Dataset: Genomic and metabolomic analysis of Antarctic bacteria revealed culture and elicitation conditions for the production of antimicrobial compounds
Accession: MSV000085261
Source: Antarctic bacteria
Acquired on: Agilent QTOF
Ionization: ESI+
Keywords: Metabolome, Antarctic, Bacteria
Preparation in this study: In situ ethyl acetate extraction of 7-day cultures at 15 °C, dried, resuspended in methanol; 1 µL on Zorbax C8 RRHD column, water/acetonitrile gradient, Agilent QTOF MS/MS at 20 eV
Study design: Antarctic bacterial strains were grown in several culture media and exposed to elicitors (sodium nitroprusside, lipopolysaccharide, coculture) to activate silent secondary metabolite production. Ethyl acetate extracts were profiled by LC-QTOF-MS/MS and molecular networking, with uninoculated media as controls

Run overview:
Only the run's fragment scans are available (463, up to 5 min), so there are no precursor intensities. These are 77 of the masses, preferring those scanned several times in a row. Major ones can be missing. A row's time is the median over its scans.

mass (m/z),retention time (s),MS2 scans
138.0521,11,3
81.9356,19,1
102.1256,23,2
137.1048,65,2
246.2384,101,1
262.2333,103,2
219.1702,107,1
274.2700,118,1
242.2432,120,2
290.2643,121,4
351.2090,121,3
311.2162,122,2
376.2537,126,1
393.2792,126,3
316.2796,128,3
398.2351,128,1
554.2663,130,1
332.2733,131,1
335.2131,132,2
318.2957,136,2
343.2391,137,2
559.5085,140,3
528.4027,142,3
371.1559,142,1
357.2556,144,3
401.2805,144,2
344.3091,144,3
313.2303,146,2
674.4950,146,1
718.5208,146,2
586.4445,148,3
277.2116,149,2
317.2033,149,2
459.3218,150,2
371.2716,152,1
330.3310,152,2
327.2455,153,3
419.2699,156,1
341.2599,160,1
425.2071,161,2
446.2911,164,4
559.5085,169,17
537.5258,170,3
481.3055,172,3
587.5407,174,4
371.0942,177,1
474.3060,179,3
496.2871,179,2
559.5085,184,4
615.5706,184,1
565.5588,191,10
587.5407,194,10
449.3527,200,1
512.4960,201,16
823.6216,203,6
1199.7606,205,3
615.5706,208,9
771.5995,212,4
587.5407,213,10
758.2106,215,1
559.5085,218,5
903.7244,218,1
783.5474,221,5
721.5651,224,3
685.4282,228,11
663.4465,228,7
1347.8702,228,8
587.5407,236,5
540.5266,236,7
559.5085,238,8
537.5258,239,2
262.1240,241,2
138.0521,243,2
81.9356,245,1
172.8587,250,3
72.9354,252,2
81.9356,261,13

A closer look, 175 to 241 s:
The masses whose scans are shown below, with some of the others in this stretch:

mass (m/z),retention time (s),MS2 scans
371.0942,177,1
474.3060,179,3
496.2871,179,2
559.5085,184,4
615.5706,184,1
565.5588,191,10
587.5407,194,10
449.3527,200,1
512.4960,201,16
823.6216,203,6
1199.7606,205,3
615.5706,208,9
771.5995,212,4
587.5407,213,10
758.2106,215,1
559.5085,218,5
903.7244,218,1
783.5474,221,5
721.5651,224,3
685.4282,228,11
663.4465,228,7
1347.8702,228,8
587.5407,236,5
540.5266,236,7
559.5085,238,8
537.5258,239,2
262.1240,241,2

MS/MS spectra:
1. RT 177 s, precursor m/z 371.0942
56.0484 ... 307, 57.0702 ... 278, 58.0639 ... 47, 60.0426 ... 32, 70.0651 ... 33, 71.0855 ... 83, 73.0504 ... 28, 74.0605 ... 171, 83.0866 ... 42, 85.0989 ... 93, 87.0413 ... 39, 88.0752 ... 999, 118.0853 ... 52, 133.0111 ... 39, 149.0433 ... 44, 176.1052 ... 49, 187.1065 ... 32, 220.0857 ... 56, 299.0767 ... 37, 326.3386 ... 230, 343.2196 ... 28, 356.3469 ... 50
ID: Low-mass fragments fit 118.0853 C5H12NO2+, 88.0752 C4H10NO+, 74.0605 C3H8NO+, 71.0855 C5H11+, 57.0702 C4H9+, 56.0484 C3H6N+.

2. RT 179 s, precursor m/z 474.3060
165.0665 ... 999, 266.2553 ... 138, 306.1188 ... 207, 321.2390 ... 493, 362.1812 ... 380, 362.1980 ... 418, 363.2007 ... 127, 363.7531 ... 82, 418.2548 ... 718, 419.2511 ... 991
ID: Tentative composition C28H45NO3P+. A better scan would help confirm this.

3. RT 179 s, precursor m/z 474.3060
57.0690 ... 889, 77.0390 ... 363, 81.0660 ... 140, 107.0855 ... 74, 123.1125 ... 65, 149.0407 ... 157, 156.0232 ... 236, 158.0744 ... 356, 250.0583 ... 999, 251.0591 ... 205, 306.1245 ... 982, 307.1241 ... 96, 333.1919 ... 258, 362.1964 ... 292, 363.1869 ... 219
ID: Tentative composition C28H45NO3P+. A better scan would help confirm this.

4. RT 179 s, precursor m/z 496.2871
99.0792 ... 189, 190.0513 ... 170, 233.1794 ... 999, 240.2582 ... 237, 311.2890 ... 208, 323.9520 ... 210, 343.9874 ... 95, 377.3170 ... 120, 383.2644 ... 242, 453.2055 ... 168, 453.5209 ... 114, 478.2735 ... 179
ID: Precursor loses H2O to 478.2735. Formula candidates: C30H42NO3S+, score 0.24.

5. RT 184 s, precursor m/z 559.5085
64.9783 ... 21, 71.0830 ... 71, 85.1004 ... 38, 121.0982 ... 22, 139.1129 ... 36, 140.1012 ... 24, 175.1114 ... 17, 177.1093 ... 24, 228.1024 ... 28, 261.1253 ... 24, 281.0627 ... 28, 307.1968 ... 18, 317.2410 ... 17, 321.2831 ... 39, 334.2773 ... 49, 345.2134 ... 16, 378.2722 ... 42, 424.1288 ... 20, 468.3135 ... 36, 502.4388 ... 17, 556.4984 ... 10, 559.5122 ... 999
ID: Low-mass fragments fit 139.1129 C9H15O+, 85.1004 C6H13+.

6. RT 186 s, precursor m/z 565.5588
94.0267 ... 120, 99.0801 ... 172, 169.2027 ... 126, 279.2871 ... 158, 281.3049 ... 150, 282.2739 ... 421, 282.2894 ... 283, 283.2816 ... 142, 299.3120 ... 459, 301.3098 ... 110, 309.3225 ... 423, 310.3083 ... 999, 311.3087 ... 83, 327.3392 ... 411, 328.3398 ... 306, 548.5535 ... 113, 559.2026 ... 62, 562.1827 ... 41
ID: Tentatively N-[2-(hexadecanoylamino)ethyl]octadecanamide, CCCCCCCCCCCCCCCCCC(=O)NCCNC(=O)CCCCCCCCCCCCCCC or a related isomer (C36H72N2O2, [M+H]+). A better scan would help confirm this. (p = 0.69).
Peaks: m/z 99.0801 C6H11O+; m/z 301.3098 C19H41O2+; m/z 309.3225 C20H41N2+; m/z 310.3083 C20H40NO+; m/z 327.3392 C20H43N2O+

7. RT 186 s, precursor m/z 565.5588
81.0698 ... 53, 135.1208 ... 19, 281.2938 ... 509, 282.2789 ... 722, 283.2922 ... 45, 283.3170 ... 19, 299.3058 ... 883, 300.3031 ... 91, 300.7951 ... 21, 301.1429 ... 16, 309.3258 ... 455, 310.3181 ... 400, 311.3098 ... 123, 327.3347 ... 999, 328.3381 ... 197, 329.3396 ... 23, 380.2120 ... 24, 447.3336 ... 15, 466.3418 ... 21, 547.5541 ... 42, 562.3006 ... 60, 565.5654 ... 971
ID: Tentatively N-[2-(hexadecanoylamino)ethyl]octadecanamide, CCCCCCCCCCCCCCCCCC(=O)NCCNC(=O)CCCCCCCCCCCCCCC or a related isomer (C36H72N2O2, [M+H]+). (p = 0.52).
Peaks: m/z 81.0698 C6H9+; m/z 281.2938 C18H37N2+; m/z 282.2789 C18H36NO+; m/z 299.3058 C18H39N2O+; m/z 309.3258 C20H41N2+; m/z 327.3347 C20H43N2O+; m/z 547.5541 C36H71N2O+ (H2O lost); m/z 565.5654 precursor

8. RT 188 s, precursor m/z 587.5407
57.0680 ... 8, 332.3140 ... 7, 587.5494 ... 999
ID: Elutes with scan 6, and together they fit one molecule, C36H72N2O2, as [M+H]+ there and [M+Na]+ here. That would make the ion C36H72N2NaO2+.

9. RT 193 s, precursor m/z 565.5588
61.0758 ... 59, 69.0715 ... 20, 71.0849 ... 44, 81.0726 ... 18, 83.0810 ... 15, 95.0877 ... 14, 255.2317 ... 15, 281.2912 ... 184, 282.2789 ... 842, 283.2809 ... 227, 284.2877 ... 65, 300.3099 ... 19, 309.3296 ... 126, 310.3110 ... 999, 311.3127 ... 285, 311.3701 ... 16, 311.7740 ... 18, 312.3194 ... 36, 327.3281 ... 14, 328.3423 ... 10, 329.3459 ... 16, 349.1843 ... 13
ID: Ion C36H73N2O2+, likely [M+H]+ of C36H72N2O2; structure open. A better scan would help confirm this. (p = 0.89).
Peaks: m/z 61.0758 C2H9N2+; m/z 71.0849 C5H11+; m/z 282.2789 C18H36NO+; m/z 310.3110 C20H40NO+
Structure candidates for C36H72N2O2 [M+H]+, most likely first: N-[2-(hexadecanoylamino)ethyl]octadecanamide, CCCCCCCCCCCCCCCCCC(=O)NCCNC(=O)CCCCCCCCCCCCCCC, p=42%; something else, p=58%

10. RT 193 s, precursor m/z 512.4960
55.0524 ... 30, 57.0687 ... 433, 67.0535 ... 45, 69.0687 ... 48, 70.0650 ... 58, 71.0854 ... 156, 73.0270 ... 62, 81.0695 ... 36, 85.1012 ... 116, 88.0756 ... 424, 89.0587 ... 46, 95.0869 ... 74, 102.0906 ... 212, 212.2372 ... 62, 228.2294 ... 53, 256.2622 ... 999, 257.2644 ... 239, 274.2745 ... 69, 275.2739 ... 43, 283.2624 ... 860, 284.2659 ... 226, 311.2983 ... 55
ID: Tentative composition C32H66NO3+. A better scan would help confirm this. (p = 0.54).
Peaks: m/z 57.0687 C4H9+; m/z 67.0535 C5H7+; m/z 69.0687 C5H9+; m/z 70.0650 C4H8N+; m/z 71.0854 C5H11+; m/z 73.0270 C3H5O2+; m/z 85.1012 C6H13+; m/z 88.0756 C4H10NO+; m/z 102.0906 C5H12NO+; m/z 212.2372 C14H30N+; m/z 228.2294 C14H30NO+; m/z 256.2622 C16H34NO+; m/z 274.2745 C16H36NO2+; m/z 275.2739 C20H35+; m/z 283.2624 C18H35O2+

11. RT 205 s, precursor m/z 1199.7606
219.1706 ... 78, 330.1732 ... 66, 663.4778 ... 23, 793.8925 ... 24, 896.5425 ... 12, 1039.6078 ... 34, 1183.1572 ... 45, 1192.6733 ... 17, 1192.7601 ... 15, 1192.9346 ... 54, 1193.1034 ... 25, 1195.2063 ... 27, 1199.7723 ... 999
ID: Tentative composition C73H108NaO12+. A better scan would help confirm this.

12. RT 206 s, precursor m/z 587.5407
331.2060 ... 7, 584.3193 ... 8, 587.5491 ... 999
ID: Ion formula C36H72N2NaO2+; adduct and structure open. This ion alone may not settle the call.

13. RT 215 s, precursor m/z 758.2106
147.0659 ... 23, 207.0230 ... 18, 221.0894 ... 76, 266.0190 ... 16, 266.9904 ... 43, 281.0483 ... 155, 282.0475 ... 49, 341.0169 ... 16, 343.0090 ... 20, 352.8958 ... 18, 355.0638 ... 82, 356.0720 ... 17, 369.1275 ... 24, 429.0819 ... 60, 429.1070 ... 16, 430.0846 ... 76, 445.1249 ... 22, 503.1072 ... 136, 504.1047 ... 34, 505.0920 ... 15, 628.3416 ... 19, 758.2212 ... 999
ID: Reads as siloxane background ion. A better scan would help confirm this. (p = 0.90)

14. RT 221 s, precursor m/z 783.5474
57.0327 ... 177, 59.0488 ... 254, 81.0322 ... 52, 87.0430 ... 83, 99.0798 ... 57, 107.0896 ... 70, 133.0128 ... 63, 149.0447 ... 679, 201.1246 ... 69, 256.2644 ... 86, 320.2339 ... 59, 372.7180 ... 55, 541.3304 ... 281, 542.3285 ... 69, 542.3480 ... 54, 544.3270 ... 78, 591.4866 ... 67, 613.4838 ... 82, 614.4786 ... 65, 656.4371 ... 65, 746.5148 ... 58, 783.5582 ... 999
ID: Low-mass fragments fit 87.0430 C4H7O2+, 59.0488 C3H7O+, 57.0327 C3H5O+.

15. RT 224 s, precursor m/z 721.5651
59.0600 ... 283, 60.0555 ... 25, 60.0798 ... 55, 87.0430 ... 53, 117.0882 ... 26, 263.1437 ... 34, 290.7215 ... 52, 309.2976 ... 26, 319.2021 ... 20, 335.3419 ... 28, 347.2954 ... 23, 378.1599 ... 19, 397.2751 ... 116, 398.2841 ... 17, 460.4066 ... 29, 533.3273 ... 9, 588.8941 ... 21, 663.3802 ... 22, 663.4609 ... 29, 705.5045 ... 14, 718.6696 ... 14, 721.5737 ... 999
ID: Low-mass fragments fit 87.0430 C4H7O2+, 60.0798 C3H10N+, 59.0600 C2H7N2+.

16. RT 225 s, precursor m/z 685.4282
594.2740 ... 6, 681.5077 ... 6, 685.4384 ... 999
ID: Tentative composition C42H63NaO4P+. This ion alone may not settle the call.

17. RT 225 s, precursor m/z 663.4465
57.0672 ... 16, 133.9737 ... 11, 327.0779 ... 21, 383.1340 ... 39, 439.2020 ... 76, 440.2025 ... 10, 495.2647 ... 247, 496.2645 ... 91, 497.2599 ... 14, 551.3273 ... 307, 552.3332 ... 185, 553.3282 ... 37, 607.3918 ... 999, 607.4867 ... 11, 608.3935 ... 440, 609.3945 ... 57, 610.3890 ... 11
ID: [M+H]+ of C42H63O4P, probably Tris(2,4-di-tert-butylphenyl)phosphate, CC(C)(C)c1ccc(OP(=O)(Oc2ccc(C(C)(C)C)cc2C(C)(C)C)Oc2ccc(C(C)(C)C)cc2C(C)(C)C)c(C(C)(C)C)c1. (p = 0.88).
Peaks: m/z 439.2020 C26H32O4P+; m/z 495.2647 C30H40O4P+ (C12H24 lost); m/z 551.3273 C34H48O4P+ (C8H16 lost); m/z 607.3918 C38H56O4P+ (C4H8 lost)
Structure candidates for C42H63O4P [M+H]+, most likely first: Tris(2,4-di-tert-butylphenyl)phosphate, CC(C)(C)c1ccc(OP(=O)(Oc2ccc(C(C)(C)C)cc2C(C)(C)C)Oc2ccc(C(C)(C)C)cc2C(C)(C)C)c(C(C)(C)C)c1, p=88%; something else, p=12%

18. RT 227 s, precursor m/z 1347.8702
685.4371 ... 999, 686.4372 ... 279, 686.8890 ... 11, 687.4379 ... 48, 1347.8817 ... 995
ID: Comes out with scan 17, and the two masses fit one molecule, C42H63O4P, as [M+H]+ there and [2M+Na]+ here. That would make the ion C84H126NaO8P2+.

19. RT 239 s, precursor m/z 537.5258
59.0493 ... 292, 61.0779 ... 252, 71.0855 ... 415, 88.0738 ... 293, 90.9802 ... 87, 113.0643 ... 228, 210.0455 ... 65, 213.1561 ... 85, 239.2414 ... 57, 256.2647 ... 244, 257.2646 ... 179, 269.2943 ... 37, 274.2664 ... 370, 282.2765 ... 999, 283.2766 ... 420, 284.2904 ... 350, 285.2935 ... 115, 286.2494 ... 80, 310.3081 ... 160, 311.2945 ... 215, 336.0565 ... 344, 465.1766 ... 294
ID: Low-mass fragments fit 88.0738 C4H10NO+, 71.0855 C5H11+, 59.0493 C3H7O+.

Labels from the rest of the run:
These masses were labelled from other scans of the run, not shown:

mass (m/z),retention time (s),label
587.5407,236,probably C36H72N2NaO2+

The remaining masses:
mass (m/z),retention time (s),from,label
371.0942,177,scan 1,not assigned
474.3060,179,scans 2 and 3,tentatively C28H45NO3P+
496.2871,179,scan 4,not assigned
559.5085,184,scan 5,not assigned
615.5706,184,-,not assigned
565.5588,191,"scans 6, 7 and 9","tentatively N-[2-(hexadecanoylamino)ethyl]octadecanamide or an isomer, C36H72N2O2 [M+H]+, usually a lab contaminant"
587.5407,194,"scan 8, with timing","probably [M+Na]+ of the molecule that gives 565.5588 (tentatively N-[2-(hexadecanoylamino)ethyl]octadecanamide or an isomer), usually a lab contaminant"
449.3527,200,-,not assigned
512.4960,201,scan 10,tentatively C32H66NO3+
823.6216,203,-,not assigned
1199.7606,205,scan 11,tentatively C73H108NaO12+
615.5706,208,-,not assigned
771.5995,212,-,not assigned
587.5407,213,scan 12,probably C36H72N2NaO2+
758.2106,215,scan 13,probably a siloxane background ion
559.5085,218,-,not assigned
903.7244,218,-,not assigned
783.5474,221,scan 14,not assigned
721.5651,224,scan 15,not assigned
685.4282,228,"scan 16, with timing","probably [M+Na]+ of the molecule that gives 663.4465 (likely Tris(2,4-di-tert-butylphenyl)phosphate), usually a lab contaminant"
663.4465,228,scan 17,"likely Tris(2,4-di-tert-butylphenyl)phosphate, C42H63O4P [M+H]+, usually a lab contaminant"
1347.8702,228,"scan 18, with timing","probably [2M+Na]+ of the molecule that gives 663.4465 (likely Tris(2,4-di-tert-butylphenyl)phosphate), usually a lab contaminant"
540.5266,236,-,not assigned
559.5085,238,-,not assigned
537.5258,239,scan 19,not assigned
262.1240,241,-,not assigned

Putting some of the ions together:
- At 191 s, 2 masses probably come from one molecule, tentatively N-[2-(hexadecanoylamino)ethyl]octadecanamide or an isomer (C36H72N2O2), usually a lab contaminant: 565.5588 [M+H]+ and 587.5407 [M+Na]+.
- At 228 s, 3 masses probably come from one molecule, likely Tris(2,4-di-tert-butylphenyl)phosphate (C42H63O4P), usually a lab contaminant: 663.4465 [M+H]+, 685.4282 [M+Na]+ and 1347.8702 [2M+Na]+.